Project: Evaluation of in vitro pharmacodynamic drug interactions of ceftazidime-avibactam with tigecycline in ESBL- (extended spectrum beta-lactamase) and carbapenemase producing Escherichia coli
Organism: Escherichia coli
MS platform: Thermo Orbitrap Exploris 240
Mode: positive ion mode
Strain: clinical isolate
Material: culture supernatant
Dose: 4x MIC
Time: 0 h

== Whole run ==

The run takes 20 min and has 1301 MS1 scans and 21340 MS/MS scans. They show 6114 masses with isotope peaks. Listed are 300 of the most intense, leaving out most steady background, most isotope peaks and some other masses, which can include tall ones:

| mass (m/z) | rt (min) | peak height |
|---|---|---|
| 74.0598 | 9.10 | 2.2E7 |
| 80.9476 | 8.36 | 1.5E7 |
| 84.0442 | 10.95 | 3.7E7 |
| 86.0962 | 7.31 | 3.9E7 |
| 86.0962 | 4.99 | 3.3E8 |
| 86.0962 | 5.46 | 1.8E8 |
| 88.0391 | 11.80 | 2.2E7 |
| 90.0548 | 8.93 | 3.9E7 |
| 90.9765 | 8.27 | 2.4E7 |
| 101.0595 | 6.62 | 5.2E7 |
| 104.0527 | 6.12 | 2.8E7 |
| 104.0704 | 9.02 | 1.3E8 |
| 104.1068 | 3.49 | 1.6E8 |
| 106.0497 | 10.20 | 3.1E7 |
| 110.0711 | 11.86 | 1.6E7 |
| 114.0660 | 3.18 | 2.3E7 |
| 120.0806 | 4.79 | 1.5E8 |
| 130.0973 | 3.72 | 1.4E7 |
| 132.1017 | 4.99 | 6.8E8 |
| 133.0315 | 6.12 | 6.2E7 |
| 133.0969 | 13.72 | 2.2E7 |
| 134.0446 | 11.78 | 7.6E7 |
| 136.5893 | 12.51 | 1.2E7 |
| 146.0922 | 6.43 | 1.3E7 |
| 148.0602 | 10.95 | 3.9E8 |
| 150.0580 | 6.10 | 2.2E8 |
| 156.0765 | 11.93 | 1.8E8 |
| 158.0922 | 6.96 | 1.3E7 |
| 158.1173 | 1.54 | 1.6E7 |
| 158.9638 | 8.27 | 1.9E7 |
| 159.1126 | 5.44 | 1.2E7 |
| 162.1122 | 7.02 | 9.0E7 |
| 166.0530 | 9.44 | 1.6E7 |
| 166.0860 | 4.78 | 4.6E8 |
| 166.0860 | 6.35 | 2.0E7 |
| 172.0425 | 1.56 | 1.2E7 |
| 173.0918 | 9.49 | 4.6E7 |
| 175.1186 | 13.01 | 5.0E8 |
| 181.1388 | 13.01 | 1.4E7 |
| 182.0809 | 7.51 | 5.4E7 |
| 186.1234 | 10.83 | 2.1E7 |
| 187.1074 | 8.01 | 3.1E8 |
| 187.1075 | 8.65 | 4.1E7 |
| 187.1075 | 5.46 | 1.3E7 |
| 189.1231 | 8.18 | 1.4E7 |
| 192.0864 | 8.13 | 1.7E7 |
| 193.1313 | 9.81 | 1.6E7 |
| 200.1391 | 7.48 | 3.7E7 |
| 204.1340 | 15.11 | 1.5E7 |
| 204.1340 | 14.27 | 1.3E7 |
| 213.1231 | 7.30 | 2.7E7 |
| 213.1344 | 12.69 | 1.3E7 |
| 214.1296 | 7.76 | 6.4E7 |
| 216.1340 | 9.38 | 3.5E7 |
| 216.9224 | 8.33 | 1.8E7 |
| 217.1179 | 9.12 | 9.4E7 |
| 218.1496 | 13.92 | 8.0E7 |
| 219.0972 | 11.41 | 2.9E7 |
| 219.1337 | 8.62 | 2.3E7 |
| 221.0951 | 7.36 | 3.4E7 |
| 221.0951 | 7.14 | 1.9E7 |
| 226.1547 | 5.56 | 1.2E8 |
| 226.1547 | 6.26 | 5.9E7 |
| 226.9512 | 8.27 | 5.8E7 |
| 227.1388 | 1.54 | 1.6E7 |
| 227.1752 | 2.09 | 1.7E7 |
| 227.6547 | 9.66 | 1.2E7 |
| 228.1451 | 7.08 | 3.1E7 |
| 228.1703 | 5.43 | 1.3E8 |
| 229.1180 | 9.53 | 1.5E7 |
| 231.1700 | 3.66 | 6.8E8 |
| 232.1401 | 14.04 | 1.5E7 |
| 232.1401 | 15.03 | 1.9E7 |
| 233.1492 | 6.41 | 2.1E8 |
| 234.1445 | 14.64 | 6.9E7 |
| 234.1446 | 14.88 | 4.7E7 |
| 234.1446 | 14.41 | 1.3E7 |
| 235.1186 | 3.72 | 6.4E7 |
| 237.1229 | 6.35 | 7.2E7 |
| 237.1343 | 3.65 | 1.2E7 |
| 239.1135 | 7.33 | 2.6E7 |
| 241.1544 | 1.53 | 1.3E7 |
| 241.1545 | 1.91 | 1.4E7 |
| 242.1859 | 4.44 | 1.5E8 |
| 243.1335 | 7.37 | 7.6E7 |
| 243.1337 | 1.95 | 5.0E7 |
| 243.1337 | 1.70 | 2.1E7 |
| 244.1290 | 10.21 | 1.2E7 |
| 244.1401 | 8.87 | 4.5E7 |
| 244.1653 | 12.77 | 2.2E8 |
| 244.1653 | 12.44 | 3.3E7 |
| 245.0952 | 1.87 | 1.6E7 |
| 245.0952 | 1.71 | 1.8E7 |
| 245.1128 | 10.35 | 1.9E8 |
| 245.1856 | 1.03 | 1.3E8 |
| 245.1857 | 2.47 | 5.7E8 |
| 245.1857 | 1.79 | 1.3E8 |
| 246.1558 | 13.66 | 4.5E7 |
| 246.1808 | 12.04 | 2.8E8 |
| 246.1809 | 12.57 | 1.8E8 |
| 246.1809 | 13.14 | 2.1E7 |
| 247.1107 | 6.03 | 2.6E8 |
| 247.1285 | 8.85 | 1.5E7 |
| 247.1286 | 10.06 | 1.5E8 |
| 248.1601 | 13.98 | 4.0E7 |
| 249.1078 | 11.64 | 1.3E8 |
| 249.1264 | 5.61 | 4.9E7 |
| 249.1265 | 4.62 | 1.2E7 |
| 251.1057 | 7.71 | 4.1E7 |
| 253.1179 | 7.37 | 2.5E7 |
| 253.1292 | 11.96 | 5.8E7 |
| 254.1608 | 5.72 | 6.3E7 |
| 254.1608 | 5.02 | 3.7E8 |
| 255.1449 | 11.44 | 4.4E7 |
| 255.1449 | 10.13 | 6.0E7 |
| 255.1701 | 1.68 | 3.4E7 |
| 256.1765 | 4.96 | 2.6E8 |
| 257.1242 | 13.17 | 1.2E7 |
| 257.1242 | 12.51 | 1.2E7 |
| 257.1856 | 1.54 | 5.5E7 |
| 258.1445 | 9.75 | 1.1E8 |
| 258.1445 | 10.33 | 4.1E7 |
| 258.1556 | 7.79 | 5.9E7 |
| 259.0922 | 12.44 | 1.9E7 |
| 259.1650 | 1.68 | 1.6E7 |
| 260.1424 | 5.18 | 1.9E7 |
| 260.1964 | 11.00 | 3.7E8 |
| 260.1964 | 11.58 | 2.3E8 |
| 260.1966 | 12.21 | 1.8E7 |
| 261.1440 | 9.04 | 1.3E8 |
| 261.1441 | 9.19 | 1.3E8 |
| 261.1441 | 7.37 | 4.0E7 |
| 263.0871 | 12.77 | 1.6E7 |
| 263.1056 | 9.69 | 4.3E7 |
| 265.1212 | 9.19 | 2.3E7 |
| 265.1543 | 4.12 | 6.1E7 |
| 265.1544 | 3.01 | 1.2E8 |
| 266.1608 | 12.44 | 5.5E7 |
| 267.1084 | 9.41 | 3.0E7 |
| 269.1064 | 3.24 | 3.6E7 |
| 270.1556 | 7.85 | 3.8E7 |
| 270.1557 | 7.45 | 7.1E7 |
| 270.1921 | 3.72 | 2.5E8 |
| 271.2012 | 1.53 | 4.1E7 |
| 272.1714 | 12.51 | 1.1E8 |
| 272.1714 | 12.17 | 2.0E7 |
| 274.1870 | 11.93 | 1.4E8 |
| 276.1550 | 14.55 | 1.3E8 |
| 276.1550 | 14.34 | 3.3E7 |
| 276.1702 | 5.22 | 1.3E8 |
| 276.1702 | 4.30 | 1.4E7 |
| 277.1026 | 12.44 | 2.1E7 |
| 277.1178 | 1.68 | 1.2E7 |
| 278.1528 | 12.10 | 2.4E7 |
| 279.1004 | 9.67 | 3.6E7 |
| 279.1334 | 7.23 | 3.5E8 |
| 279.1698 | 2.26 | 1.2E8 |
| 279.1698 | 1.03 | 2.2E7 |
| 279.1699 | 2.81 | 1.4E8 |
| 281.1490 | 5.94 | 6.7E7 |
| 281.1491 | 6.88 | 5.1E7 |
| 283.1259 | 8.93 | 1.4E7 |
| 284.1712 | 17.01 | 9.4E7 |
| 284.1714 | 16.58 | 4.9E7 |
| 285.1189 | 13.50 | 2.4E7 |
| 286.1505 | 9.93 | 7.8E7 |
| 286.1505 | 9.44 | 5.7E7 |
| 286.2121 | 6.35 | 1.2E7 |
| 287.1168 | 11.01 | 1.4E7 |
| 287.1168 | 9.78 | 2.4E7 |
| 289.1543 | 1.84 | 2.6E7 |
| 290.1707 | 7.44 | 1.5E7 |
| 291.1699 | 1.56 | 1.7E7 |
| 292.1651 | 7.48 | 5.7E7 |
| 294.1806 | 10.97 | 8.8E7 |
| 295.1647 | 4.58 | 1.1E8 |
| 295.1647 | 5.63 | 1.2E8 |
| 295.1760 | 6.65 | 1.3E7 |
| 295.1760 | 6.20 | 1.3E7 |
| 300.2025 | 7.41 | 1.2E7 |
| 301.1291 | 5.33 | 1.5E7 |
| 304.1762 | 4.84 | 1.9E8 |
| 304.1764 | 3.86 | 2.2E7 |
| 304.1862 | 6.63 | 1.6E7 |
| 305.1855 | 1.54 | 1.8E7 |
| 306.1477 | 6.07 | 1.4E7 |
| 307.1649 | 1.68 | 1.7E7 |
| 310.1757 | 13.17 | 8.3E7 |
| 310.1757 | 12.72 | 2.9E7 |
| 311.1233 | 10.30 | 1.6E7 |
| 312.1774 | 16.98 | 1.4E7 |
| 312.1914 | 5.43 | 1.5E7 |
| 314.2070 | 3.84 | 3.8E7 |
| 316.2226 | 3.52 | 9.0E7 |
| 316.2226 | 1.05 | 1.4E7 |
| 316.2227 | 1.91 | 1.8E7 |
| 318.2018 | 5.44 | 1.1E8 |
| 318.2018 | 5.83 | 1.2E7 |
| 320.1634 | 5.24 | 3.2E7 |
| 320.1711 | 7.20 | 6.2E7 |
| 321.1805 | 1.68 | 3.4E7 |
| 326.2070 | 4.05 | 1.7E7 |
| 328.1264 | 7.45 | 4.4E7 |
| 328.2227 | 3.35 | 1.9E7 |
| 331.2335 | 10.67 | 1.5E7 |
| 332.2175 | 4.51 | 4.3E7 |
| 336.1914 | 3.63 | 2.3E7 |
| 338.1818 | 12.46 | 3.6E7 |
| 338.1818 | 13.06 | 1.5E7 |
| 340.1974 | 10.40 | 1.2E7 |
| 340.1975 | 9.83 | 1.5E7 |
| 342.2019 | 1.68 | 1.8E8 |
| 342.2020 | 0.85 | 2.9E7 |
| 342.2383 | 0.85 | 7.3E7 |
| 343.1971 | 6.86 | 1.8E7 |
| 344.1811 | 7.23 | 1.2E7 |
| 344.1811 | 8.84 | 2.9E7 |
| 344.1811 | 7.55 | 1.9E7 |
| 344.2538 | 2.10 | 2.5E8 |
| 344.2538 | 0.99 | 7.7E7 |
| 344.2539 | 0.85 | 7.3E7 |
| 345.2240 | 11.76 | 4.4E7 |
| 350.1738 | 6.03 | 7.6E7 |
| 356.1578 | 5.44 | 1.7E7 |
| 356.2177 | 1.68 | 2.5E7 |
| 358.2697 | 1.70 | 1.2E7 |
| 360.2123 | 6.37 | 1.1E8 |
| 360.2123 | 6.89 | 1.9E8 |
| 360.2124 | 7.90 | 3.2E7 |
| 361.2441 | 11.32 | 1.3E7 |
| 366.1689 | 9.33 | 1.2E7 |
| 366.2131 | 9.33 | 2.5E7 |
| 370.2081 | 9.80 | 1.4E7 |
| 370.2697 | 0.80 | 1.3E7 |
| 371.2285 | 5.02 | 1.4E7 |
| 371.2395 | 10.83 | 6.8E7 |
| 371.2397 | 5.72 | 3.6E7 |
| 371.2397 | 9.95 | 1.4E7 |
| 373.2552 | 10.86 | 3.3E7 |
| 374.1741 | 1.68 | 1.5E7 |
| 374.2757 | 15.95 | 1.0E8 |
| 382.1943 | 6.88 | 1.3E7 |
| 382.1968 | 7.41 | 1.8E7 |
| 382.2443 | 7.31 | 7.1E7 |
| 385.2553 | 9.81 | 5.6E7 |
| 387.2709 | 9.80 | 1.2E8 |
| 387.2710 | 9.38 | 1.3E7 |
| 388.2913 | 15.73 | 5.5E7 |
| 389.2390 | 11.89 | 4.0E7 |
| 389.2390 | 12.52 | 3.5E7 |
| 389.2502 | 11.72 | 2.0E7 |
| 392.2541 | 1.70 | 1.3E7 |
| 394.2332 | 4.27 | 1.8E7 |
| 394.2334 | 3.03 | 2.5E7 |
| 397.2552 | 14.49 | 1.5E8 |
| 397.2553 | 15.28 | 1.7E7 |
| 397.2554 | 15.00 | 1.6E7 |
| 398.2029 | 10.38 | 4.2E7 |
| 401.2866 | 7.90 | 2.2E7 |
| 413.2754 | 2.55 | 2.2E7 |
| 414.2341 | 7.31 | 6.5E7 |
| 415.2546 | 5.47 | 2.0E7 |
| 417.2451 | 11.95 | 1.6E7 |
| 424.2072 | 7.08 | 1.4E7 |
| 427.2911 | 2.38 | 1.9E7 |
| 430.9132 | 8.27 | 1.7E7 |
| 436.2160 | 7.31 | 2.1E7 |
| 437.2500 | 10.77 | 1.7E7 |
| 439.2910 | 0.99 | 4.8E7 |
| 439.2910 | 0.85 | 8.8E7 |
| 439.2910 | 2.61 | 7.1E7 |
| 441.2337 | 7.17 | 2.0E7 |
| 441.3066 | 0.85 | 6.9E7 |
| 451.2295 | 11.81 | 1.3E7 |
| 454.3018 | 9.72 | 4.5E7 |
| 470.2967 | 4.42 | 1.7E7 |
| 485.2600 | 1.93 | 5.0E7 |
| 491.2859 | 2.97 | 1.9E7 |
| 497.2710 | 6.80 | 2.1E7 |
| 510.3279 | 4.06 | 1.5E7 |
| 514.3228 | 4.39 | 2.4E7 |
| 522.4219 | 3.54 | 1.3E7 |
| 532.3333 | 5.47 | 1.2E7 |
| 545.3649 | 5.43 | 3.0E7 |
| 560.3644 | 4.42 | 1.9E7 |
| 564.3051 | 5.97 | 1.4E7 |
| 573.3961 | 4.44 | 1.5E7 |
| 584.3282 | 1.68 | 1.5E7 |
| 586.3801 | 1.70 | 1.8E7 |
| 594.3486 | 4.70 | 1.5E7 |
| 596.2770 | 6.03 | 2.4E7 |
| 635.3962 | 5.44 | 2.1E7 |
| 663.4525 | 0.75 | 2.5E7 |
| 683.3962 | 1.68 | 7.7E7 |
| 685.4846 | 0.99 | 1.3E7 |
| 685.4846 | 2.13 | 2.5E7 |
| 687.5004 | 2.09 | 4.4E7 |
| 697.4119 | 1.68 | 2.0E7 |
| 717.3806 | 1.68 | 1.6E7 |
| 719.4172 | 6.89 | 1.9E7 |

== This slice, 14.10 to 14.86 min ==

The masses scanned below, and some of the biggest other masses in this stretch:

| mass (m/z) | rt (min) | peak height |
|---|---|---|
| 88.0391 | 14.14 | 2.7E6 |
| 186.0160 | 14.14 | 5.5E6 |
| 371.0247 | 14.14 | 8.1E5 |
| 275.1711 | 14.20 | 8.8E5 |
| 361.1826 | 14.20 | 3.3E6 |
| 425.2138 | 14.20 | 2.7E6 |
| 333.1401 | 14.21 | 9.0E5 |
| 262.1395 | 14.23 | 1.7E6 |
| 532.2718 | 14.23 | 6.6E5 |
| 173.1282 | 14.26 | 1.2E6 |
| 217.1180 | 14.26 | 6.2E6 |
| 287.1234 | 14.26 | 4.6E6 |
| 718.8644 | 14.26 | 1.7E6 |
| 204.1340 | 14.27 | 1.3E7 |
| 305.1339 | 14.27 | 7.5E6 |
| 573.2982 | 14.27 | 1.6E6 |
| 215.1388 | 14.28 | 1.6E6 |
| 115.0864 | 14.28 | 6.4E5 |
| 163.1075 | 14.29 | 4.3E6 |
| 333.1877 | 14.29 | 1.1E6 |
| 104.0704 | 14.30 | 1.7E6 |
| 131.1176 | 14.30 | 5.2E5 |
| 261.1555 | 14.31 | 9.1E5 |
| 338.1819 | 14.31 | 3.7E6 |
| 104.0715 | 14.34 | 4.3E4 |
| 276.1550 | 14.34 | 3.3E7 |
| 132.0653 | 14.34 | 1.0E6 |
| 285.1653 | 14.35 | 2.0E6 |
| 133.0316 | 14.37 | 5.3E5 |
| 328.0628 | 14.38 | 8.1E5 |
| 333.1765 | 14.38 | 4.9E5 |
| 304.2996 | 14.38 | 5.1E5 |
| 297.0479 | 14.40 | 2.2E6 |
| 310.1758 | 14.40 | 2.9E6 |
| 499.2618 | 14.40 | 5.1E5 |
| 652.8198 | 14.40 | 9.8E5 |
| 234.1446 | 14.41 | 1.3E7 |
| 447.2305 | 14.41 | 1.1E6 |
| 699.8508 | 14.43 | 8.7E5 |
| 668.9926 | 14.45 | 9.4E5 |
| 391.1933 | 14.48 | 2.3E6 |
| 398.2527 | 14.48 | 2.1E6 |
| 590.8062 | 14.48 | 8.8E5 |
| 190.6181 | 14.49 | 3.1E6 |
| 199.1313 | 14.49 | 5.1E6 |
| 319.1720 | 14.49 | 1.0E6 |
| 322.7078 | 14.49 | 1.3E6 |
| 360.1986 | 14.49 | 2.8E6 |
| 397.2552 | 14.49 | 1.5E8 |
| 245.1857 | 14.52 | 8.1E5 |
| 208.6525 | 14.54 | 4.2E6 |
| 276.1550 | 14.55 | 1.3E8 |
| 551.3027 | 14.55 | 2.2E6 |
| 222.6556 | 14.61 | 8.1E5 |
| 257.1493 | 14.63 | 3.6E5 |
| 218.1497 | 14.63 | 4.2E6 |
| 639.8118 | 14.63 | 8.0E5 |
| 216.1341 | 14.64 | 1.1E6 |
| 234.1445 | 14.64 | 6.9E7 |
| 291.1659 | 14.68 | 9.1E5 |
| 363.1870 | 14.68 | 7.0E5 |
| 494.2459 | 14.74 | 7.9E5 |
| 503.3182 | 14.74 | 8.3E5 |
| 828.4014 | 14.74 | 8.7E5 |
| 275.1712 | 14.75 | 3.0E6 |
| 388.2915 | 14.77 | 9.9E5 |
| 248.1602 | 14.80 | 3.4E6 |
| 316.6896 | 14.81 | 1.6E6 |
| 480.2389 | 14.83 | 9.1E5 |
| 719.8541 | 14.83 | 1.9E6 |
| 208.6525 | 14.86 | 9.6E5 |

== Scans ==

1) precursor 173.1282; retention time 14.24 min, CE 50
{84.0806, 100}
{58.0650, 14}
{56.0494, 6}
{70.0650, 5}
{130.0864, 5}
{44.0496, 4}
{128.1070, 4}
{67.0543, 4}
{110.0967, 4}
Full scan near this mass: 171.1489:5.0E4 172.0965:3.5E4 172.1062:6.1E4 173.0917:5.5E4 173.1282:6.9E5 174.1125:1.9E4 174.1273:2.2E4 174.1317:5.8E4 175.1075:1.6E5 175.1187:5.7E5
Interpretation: The ion is C8H17N2O2+. (p = 1.00). Class: Carboxylic acids and derivatives.
Structure candidates for C8H16N2O2 [M+H]+, most likely first:
  0.05 2-amino-6-(ethylideneamino)hexanoic acid, CC=NCCCCC(N)C(=O)O
  0.04 6-amino-2-(ethenylamino)hexanoic acid, C=CNC(CCCCN)C(=O)O
  0.03 NC(CCCCN1CC1)C(=O)O (in silico)
  0.88 other
Annotated peaks:
  44.0496: C2H6N+
  56.0494: C3H6N+
  58.0650: C3H8N+
  67.0543: C5H7+
  70.0650: C4H8N+
  84.0806: C5H10N+ loss of C3H7NO2
  128.1070: C7H14NO+ loss of CH3NO
  130.0864: C6H12NO2+ loss of C2H5N

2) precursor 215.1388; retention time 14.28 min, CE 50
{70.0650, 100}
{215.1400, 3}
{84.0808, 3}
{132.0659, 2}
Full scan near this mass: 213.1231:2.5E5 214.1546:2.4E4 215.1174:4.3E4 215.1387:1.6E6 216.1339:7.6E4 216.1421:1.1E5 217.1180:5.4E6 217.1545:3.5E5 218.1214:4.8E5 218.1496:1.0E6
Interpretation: [M+H]+ of C10H18N2O3; probably H-Pro-Val-OH, CC(C)C(NC(=O)C1CCCN1)C(=O)O or a near isomer. (p = 0.77).
Annotated peaks:
  70.0650: C4H8N+
  215.1400: C10H19N2O3+ (precursor)

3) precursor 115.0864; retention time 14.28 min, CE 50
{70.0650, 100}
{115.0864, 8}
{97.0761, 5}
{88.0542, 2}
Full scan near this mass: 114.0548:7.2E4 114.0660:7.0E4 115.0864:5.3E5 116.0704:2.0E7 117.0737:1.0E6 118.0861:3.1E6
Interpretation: The ion is C5H11N2O+. (p = 1.00).
Annotated peaks:
  70.0650: C4H8N+ loss of CH3NO
  97.0761: C5H9N2+ loss of H2O
  115.0864: C5H11N2O+ (precursor)

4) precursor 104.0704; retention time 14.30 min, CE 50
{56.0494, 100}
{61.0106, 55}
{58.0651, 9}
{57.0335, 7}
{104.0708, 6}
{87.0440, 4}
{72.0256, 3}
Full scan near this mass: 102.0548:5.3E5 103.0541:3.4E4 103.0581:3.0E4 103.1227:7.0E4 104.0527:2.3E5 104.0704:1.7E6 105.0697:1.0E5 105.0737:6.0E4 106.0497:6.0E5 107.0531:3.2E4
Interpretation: C4H10NO2+; most likely C4H9NO2 as [M+H]+. No structure assigned. (p = 0.86).
Structure candidates for C4H9NO2 [M+H]+, most likely first:
  0.11 (3-aminooxetan-3-yl)methanol, NC1(CO)COC1
  0.89 other
Annotated peaks:
  56.0494: C3H6N+ loss of CH4O2
  57.0335: C3H5O+ loss of CH5NO
  58.0651: C3H8N+ loss of CH2O2
  87.0440: C4H7O2+ loss of NH3
  104.0708: C4H10NO2+ (precursor)

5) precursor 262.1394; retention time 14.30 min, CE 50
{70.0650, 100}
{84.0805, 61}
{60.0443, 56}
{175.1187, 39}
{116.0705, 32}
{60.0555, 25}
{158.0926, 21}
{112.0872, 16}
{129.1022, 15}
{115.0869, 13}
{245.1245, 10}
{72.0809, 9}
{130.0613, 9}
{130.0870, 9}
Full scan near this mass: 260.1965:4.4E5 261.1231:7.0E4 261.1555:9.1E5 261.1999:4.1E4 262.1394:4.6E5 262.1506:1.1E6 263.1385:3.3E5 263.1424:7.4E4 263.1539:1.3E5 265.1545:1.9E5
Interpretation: C10H20N3O5+; most likely C10H19N3O5 as [M+H]+. No structure assigned. (p = 0.80) The spectrum may be mixed.
Annotated peaks:
  60.0443: C2H6NO+
  70.0650: C4H8N+
  72.0809: C4H10N+
  84.0805: C5H10N+
  112.0872: C5H10N3+
  115.0869: C5H11N2O+
  116.0705: C5H10NO2+
  129.1022: C6H13N2O+
  130.0613: C4H8N3O2+
  130.0870: C6H12NO2+
  158.0926: C6H12N3O2+

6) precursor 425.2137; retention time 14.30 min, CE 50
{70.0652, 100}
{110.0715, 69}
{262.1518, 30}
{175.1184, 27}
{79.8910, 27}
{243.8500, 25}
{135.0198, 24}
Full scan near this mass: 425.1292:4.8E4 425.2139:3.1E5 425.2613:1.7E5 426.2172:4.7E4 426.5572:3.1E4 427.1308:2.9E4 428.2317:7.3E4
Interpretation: [M+H]+ of C18H28N6O6; a weak lead is Ser-Arg-Tyr, NC(N)=NCCCC(NC(=O)C(N)CO)C(=O)NC(Cc1ccc(O)cc1)C(=O)O or something close to it. This scan alone may not settle the call. (p = 0.52).
Structure candidates for C18H28N6O6 [M+H]+, most likely first:
  0.32 Ser-Arg-Tyr, NC(N)=NCCCC(NC(=O)C(N)CO)C(=O)NC(Cc1ccc(O)cc1)C(=O)O
  0.68 other
Annotated peaks:
  70.0652: C4H8N+
  110.0715: C5H8N3+
  175.1184: C6H15N4O2+

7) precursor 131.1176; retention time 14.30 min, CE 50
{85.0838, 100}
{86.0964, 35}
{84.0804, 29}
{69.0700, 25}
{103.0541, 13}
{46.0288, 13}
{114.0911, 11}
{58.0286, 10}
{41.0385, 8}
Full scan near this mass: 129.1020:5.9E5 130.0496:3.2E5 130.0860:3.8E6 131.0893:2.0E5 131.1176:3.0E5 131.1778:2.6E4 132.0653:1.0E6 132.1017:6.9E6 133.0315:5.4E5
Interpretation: The ion is C6H15N2O+.

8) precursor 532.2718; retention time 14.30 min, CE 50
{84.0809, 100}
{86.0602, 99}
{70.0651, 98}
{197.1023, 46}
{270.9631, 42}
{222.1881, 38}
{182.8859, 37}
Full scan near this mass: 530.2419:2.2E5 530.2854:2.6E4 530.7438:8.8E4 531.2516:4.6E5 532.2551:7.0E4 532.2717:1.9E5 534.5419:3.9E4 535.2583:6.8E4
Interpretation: The ion is C21H38N7O9+. (p = 0.94). Class: Carboxylic acids and derivatives. This scan alone may not settle the call.
Annotated peaks:
  70.0651: C4H8N+
  84.0809: C5H10N+
  86.0602: C4H8NO+

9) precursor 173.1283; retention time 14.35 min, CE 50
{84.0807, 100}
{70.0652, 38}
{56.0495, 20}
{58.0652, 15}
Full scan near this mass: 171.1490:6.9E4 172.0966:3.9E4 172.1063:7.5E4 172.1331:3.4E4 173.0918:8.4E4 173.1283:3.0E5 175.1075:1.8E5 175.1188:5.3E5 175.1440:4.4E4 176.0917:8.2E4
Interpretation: C8H17N2O2+; most likely C8H16N2O2 as [M+H]+. No structure assigned. (p = 0.88).
Annotated peaks:
  56.0495: C3H6N+
  58.0652: C3H8N+
  70.0652: C4H8N+
  84.0807: C5H10N+ loss of C3H7NO2

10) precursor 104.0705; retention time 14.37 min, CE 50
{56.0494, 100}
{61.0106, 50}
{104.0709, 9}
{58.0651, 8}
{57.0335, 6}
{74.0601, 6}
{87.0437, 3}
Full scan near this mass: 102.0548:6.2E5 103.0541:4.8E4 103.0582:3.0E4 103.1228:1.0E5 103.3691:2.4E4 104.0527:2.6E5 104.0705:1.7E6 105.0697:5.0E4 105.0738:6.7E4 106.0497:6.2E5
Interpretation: C4H10NO2+; most likely C4H9NO2 as [M+H]+. No structure assigned. (p = 0.86).
Structure candidates for C4H9NO2 [M+H]+, most likely first:
  0.11 (3-aminooxetan-3-yl)methanol, NC1(CO)COC1
  0.89 other
Annotated peaks:
  56.0494: C3H6N+ loss of CH4O2
  57.0335: C3H5O+ loss of CH5NO
  58.0651: C3H8N+ loss of CH2O2
  74.0601: C3H8NO+ loss of CH2O
  104.0709: C4H10NO2+ (precursor)

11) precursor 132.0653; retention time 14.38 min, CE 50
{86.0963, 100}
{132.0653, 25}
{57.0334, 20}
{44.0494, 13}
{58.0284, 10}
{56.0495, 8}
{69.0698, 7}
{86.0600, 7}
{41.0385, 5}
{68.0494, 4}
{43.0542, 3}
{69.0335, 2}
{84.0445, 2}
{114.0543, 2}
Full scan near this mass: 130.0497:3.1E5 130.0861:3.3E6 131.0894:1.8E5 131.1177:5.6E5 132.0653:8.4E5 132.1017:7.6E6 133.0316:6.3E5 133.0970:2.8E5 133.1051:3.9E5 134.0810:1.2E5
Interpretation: The ion is C5H10NO3+. Much of the strong signal is not assigned to this ion. The spectrum may be mixed.

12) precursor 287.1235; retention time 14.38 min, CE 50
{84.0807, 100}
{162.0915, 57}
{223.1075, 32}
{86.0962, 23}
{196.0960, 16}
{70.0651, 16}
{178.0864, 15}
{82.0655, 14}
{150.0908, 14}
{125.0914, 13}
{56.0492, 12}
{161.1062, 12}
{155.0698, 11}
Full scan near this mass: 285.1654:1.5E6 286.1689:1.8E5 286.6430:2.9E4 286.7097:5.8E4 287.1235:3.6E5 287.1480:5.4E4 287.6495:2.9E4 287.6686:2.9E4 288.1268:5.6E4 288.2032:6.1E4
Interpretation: Best ion formula, uncertain: C12H19N2O6+. (p = 0.52).
Annotated peaks:
  56.0492: C3H6N+
  70.0651: C4H8N+
  82.0655: C5H8N+
  84.0807: C5H10N+
  86.0962: C5H12N+
  150.0908: C9H12NO+
  155.0698: C8H11O3+
  161.1062: C10H13N2+
  162.0915: C10H12NO+
  178.0864: C10H12NO2+
  196.0960: C10H14NO3+ loss of C2H5NO3
  223.1075: C11H15N2O3+ loss of CH2O2 + H2O

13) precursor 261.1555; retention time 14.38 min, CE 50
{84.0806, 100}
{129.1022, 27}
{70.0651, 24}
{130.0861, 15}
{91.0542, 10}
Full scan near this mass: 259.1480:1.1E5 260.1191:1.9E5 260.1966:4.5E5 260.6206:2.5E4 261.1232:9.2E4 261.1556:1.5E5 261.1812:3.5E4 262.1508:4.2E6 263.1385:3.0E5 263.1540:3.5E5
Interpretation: C10H21N4O4+; most likely C10H20N4O4 as [M+H]+. No structure assigned. This scan alone may not settle the call. (p = 0.92).
Annotated peaks:
  70.0651: C4H8N+
  84.0806: C5H10N+
  91.0542: C7H7+
  129.1022: C6H13N2O+
  130.0861: C6H12NO2+

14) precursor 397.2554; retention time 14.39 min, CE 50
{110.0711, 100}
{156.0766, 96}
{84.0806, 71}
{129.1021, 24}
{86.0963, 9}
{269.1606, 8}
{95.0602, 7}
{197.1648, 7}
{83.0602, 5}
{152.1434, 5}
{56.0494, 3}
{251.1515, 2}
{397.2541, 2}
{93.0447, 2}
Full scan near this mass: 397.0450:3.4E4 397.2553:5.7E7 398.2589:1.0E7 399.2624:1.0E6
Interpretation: [M+H]+ of C18H32N6O4; a weak lead is CC(C)CC(NC(=O)C(Cc1cnc[nH]1)NC(=O)C(N)CCCCN)C(=O)O or something close to it. (p = 0.53).
Annotated peaks:
  83.0602: C4H7N2+
  84.0806: C5H10N+
  86.0963: C5H12N+
  95.0602: C5H7N2+
  110.0711: C5H8N3+
  129.1021: C6H13N2O+
  152.1434: C10H18N+
  156.0766: C6H10N3O2+
  197.1648: C11H21N2O+
  269.1606: C12H21N4O3+
  397.2541: C18H33N6O4+ (precursor)

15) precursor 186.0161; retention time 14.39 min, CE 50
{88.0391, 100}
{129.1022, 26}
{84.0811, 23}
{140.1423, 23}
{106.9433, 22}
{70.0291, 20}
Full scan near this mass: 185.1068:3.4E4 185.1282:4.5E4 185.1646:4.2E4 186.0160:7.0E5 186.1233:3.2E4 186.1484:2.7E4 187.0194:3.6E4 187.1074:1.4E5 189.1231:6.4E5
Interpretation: [M+H]+ of C3H8NO6P, probably O-phosphoserine, NC(COP(=O)(O)O)C(=O)O. (p = 0.83).
Structure candidates for C3H8NO6P [M+H]+, most likely first:
  0.83 O-phosphoserine, NC(COP(=O)(O)O)C(=O)O
  0.17 other
Annotated peaks:
  70.0291: C3H4NO+
  88.0391: C3H6NO2+ loss of H3PO4

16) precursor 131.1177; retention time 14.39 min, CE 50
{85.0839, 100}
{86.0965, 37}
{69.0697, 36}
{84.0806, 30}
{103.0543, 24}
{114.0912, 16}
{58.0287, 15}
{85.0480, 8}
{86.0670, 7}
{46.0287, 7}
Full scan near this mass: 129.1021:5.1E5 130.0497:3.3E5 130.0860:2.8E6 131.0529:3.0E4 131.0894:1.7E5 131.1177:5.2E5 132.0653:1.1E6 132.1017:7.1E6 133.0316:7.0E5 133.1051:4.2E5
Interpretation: The ion is C6H15N2O+. (p = 1.00).
Annotated peaks:
  46.0287: CH4NO+ loss of C5H11N
  58.0287: C2H4NO+ loss of C4H11N
  69.0697: C5H9+ loss of CH6N2O
  84.0806: C5H10N+ loss of CH5NO
  86.0965: C5H12N+ loss of CH3NO
  114.0912: C6H12NO+ loss of NH3

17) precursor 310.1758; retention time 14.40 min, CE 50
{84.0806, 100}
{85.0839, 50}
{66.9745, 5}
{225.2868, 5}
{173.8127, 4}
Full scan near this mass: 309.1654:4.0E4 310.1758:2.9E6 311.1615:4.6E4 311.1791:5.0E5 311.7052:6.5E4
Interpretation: Best ion formula, uncertain: C15H24N3O4+. (p = 0.52).
Structure candidates for C15H23N3O4 [M+H]+, most likely first:
  0.10 H-Lys-Tyr-OH, NCCCCC(N)C(=O)NC(Cc1ccc(O)cc1)C(=O)O
  0.90 other
Annotated peaks:
  84.0806: C5H10N+

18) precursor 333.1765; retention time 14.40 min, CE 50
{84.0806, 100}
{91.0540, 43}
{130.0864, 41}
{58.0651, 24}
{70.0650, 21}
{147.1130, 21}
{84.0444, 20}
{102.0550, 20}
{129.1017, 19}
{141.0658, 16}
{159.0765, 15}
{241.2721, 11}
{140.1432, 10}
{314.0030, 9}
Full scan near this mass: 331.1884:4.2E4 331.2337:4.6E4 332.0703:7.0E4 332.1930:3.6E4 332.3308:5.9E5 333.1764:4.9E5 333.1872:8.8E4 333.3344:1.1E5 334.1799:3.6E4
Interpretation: C13H25N4O6+; most likely C13H24N4O6 as [M+H]+. No structure assigned. (p = 0.99). Class: Polypeptides.
Annotated peaks:
  58.0651: C3H8N+
  70.0650: C4H8N+
  84.0444: C4H6NO+
  84.0806: C5H10N+
  91.0540: C7H7+
  102.0550: C4H8NO2+
  129.1017: C6H13N2O+
  130.0864: C6H12NO2+
  140.1432: C9H18N+
  141.0658: C6H9N2O2+
  147.1130: C6H15N2O2+
  159.0765: C6H11N2O3+

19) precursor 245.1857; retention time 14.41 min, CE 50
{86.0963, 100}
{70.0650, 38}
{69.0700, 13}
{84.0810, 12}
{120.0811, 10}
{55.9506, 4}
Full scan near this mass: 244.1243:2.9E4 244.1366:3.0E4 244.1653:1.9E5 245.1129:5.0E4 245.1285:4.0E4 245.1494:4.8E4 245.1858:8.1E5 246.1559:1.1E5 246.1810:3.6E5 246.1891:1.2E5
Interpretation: [M+H]+ of C12H24N2O3; a weak lead is H-Leu-Ile-OH, CCC(C)C(NC(=O)C(N)CC(C)C)C(=O)O or something close to it. (p = 0.57).
Annotated peaks:
  69.0700: C5H9+
  70.0650: C4H8N+
  84.0810: C5H10N+
  86.0963: C5H12N+
  120.0811: C8H10N+

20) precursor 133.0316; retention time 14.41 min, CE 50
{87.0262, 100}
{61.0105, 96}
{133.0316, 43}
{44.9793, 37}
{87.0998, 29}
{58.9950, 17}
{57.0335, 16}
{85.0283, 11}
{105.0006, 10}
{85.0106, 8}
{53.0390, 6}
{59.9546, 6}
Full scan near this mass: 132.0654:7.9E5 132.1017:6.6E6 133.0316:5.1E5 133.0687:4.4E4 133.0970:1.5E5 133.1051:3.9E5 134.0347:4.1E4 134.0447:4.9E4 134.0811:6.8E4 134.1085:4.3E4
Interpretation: C5H9O2S+; most likely C5H8O2S as [M+H]+. No structure assigned. (p = 0.73) The spectrum may be mixed.
Structure candidates for C5H8O2S [M+H]+, most likely first:
  0.19 3-methylsulfanyloxolan-2-one, CSC1CCOC1=O
  0.81 other
Annotated peaks:
  44.9793: CHS+ loss of C4H8O2
  53.0390: C4H5+ loss of CH4O2S
  57.0335: C3H5O+ loss of C2H4OS
  58.9950: C2H3S+ loss of C3H6O2
  61.0105: C2H5S+ loss of C3H4O2
  85.0106: C4H5S+ loss of CH4O2
  85.0283: C4H5O2+ loss of CH4S
  87.0262: C4H7S+ loss of CH2O2
  105.0006: C3H5O2S+ loss of C2H4
  133.0316: C5H9O2S+ (precursor)

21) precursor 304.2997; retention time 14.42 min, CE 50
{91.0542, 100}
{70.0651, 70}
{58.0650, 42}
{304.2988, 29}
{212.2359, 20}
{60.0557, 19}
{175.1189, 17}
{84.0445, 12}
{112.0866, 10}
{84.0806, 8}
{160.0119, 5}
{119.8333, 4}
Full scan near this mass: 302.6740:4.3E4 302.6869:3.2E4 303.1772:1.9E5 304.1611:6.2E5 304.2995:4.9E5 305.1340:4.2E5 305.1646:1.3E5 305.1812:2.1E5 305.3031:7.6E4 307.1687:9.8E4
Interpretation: [M]+ of C21H38N; probably Benzododecinium, CCCCCCCCCCCC[N+](C)(C)Cc1ccccc1 or a near isomer. (p = 0.89) The spectrum may be mixed.
Annotated peaks:
  58.0650: C3H8N+
  70.0651: C4H8N+
  84.0806: C5H10N+
  91.0542: C7H7+
  304.2988: C21H38N+ (precursor)

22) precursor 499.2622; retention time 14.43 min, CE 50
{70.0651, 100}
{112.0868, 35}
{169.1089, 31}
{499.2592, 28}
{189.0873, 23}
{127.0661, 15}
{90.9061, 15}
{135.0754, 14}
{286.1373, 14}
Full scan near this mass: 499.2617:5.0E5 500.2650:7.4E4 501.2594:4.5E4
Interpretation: C20H35N8O7+; most likely C20H34N8O7 as [M+H]+. No structure assigned. This scan alone may not settle the call. (p = 0.90).
Structure candidates for C20H34N8O7 [M+H]+, most likely first:
  0.14 N=C(N)NCCCC(N)C(=O)NCC(=O)N1CCCC1C(=O)N1CC(O)CC1C(=O)NCC(=O)O (in silico)
  0.86 other
Annotated peaks:
  70.0651: C4H8N+
  112.0868: C5H10N3+
  135.0754: C4H11N2O3+
  169.1089: C7H13N4O+
  286.1373: C10H18N6O4+•
  499.2592: C20H35N8O7+ (precursor)

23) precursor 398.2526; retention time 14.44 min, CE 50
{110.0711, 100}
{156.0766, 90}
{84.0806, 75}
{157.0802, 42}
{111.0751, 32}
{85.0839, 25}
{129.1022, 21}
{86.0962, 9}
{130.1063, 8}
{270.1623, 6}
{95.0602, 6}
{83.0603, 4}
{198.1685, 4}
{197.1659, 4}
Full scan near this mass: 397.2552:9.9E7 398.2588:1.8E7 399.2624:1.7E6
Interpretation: Small ions: 156.0766 C6H10N3O2+, 129.1022 C6H13N2O+, 110.0711 C5H8N3+, 95.0602 C5H7N2+, 86.0962 C5H12N+, 84.0806 C5H10N+. The spectrum may be mixed.

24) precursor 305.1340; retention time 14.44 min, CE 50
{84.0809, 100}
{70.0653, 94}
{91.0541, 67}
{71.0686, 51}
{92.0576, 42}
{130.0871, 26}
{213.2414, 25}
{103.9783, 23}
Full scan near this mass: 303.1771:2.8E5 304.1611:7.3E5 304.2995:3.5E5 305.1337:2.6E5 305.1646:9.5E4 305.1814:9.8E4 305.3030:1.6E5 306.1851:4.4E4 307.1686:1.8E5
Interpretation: The ion is C12H21N2O7+. Another ion of the same compound would help confirm this. (p = 0.95).
Annotated peaks:
  70.0653: C4H8N+
  84.0809: C5H10N+
  91.0541: C7H7+

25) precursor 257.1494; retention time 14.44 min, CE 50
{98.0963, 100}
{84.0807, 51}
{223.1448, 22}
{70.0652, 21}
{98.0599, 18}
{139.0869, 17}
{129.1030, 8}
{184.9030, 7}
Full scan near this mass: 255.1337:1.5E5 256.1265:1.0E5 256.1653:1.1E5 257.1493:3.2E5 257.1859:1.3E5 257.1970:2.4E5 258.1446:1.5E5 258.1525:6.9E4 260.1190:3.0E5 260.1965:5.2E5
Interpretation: C12H21N2O4+; most likely C12H20N2O4 as [M+H]+. No structure assigned. (p = 0.71) Class: Carboxylic acids and derivatives. This scan alone may not settle the call. The spectrum may be mixed.
Structure candidates for C12H20N2O4 [M+H]+, most likely first:
  0.09 CCC(C)C(NC(=O)CN1CCCC1=O)C(=O)O
  0.05 CC(C)CC(NC(=O)C1CCCN1C=O)C(=O)O (in silico)
  0.05 CCC(C)C(NC(=O)C1CCCN1C=O)C(=O)O (in silico)
  0.03 CC(C)CC(NC(=O)CN1CCCC1=O)C(=O)O
  0.78 other
Annotated peaks:
  70.0652: C4H8N+
  84.0807: C5H10N+
  98.0599: C5H8NO+
  98.0963: C6H12N+
  129.1030: C6H13N2O+
  139.0869: C7H11N2O+

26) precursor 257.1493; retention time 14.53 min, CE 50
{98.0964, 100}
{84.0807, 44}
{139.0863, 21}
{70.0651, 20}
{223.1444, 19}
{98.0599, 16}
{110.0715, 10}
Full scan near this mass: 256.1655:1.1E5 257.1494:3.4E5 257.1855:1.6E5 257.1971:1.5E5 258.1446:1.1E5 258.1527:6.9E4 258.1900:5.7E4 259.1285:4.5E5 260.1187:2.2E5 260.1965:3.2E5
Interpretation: Best ion formula, uncertain: C12H21N2O4+. (p = 0.50).
Annotated peaks:
  70.0651: C4H8N+
  84.0807: C5H10N+
  98.0599: C5H8NO+
  98.0964: C6H12N+
  139.0863: C7H11N2O+

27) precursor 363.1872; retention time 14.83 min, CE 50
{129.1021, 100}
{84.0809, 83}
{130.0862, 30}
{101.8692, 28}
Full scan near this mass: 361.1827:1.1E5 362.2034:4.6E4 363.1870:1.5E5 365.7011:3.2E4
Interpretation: C14H27N4O7+; most likely C14H26N4O7 as [M+H]+. No structure assigned. This scan alone may not settle the call. (p = 0.89).
Annotated peaks:
  84.0809: C5H10N+
  129.1021: C6H13N2O+
  130.0862: C6H12NO2+

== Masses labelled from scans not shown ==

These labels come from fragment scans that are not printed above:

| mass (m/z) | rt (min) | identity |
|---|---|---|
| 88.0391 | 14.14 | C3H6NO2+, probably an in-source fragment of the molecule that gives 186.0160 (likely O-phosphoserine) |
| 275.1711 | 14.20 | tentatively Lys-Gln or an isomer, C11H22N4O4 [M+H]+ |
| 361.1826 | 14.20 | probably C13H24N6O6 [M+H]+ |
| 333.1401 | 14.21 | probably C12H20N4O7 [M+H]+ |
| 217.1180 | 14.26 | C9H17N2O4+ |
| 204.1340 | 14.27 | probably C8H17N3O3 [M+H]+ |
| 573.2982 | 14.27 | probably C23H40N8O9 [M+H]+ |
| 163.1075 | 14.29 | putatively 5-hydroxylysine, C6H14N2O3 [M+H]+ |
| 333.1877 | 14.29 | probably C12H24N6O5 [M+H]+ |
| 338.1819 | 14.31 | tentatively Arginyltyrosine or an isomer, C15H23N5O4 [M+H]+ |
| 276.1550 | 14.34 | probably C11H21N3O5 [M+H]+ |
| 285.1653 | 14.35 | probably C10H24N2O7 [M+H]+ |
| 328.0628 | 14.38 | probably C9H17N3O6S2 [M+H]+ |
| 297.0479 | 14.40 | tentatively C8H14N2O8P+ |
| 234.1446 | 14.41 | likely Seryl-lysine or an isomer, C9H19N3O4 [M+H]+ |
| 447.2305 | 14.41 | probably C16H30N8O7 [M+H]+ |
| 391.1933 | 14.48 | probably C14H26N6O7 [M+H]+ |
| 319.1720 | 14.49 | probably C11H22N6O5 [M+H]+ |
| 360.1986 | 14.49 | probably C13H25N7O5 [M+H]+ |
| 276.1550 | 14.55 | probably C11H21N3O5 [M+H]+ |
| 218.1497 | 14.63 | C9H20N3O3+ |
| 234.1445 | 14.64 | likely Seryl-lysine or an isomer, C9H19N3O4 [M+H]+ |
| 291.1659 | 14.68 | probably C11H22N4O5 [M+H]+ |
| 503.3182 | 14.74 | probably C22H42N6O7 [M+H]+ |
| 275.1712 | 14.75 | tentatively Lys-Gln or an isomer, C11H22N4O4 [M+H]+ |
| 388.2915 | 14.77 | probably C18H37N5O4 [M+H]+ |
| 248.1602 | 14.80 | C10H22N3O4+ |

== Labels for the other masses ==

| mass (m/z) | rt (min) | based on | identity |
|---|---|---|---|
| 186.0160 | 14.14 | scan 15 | likely O-phosphoserine, C3H8NO6P [M+H]+ |
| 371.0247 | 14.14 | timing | probably [2M+H]+ of the molecule that gives 186.0160 (likely O-phosphoserine) |
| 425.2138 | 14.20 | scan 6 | tentatively Ser-Arg-Tyr or an isomer, C18H28N6O6 [M+H]+ |
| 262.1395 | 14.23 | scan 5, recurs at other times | probably C10H19N3O5 [M+H]+ (the spectrum may be mixed) (perhaps background, or a peak's tail) |
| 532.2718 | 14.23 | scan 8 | probably C21H38N7O9+ |
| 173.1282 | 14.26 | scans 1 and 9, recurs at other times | probably C8H16N2O2 [M+H]+ (perhaps background, or a peak's tail) |
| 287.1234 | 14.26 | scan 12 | tentatively C12H19N2O6+ |
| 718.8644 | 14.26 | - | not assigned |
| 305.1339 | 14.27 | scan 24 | probably C12H21N2O7+ |
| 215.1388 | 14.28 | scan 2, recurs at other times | likely H-Pro-Val-OH or an isomer, C10H18N2O3 [M+H]+ (perhaps background, or a peak's tail) |
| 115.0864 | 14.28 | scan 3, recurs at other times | C5H11N2O+ (perhaps background, or a peak's tail) |
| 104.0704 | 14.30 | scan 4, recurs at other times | probably C4H9NO2 [M+H]+ (perhaps background, or a peak's tail) |
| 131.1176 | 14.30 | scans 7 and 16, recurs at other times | probably C6H15N2O+ (perhaps background, or a peak's tail) |
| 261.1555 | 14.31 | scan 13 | probably C10H20N4O4 [M+H]+ |
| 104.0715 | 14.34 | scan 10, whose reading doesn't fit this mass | not assigned |
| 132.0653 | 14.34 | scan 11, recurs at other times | probably C5H10NO3+ (the spectrum may be mixed) (perhaps background, or a peak's tail) |
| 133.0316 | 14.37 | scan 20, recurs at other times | probably C5H8O2S [M+H]+ (the spectrum may be mixed) (perhaps background, or a peak's tail) |
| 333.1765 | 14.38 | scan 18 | probably C13H24N4O6 [M+H]+ |
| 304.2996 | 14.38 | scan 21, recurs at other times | likely Benzododecinium or an isomer, C21H38N [M]+ (the spectrum may be mixed), usually a lab contaminant (perhaps background, or a peak's tail) |
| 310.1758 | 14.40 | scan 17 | tentatively C15H24N3O4+ |
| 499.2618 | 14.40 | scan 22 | probably C20H34N8O7 [M+H]+ |
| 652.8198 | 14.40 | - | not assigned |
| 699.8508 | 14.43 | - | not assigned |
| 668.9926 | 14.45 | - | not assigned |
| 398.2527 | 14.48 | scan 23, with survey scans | probably an isotope peak of 397.2552 |
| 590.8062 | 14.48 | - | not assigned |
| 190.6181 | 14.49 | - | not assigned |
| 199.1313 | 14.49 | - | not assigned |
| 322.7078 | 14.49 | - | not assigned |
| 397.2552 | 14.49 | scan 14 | tentatively CC(C)CC(NC(=O)C(Cc1cnc[nH]1)NC(=O)C(N)CCCCN)C(=O)O or an isomer, C18H32N6O4 [M+H]+ |
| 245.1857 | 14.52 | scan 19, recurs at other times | tentatively H-Leu-Ile-OH or an isomer, C12H24N2O3 [M+H]+ (perhaps background, or a peak's tail) |
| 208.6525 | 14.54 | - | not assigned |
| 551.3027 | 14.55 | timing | probably [2M+H]+ of the molecule that gives 276.1550 (C11H21N3O5) |
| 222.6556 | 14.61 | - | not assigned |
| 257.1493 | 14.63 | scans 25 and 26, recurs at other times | probably C12H20N2O4 [M+H]+ (the spectrum may be mixed) (perhaps background, or a peak's tail) |
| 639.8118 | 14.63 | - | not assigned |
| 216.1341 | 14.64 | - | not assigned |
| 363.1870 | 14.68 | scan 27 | probably C14H26N4O7 [M+H]+ |
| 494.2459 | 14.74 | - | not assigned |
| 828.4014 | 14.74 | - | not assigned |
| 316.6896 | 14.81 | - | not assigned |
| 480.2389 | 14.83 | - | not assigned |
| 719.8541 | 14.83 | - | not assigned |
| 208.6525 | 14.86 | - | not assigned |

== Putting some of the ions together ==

- At 14.14 min, 3 masses probably come from one molecule, likely O-phosphoserine (C3H8NO6P): 186.0160 [M+H]+, 371.0247 [2M+H]+ and 88.0391 fragment.
- At 14.55 min, 2 masses probably come from one molecule, C11H21N3O5: 276.1550 [M+H]+ and 551.3027 [2M+H]+.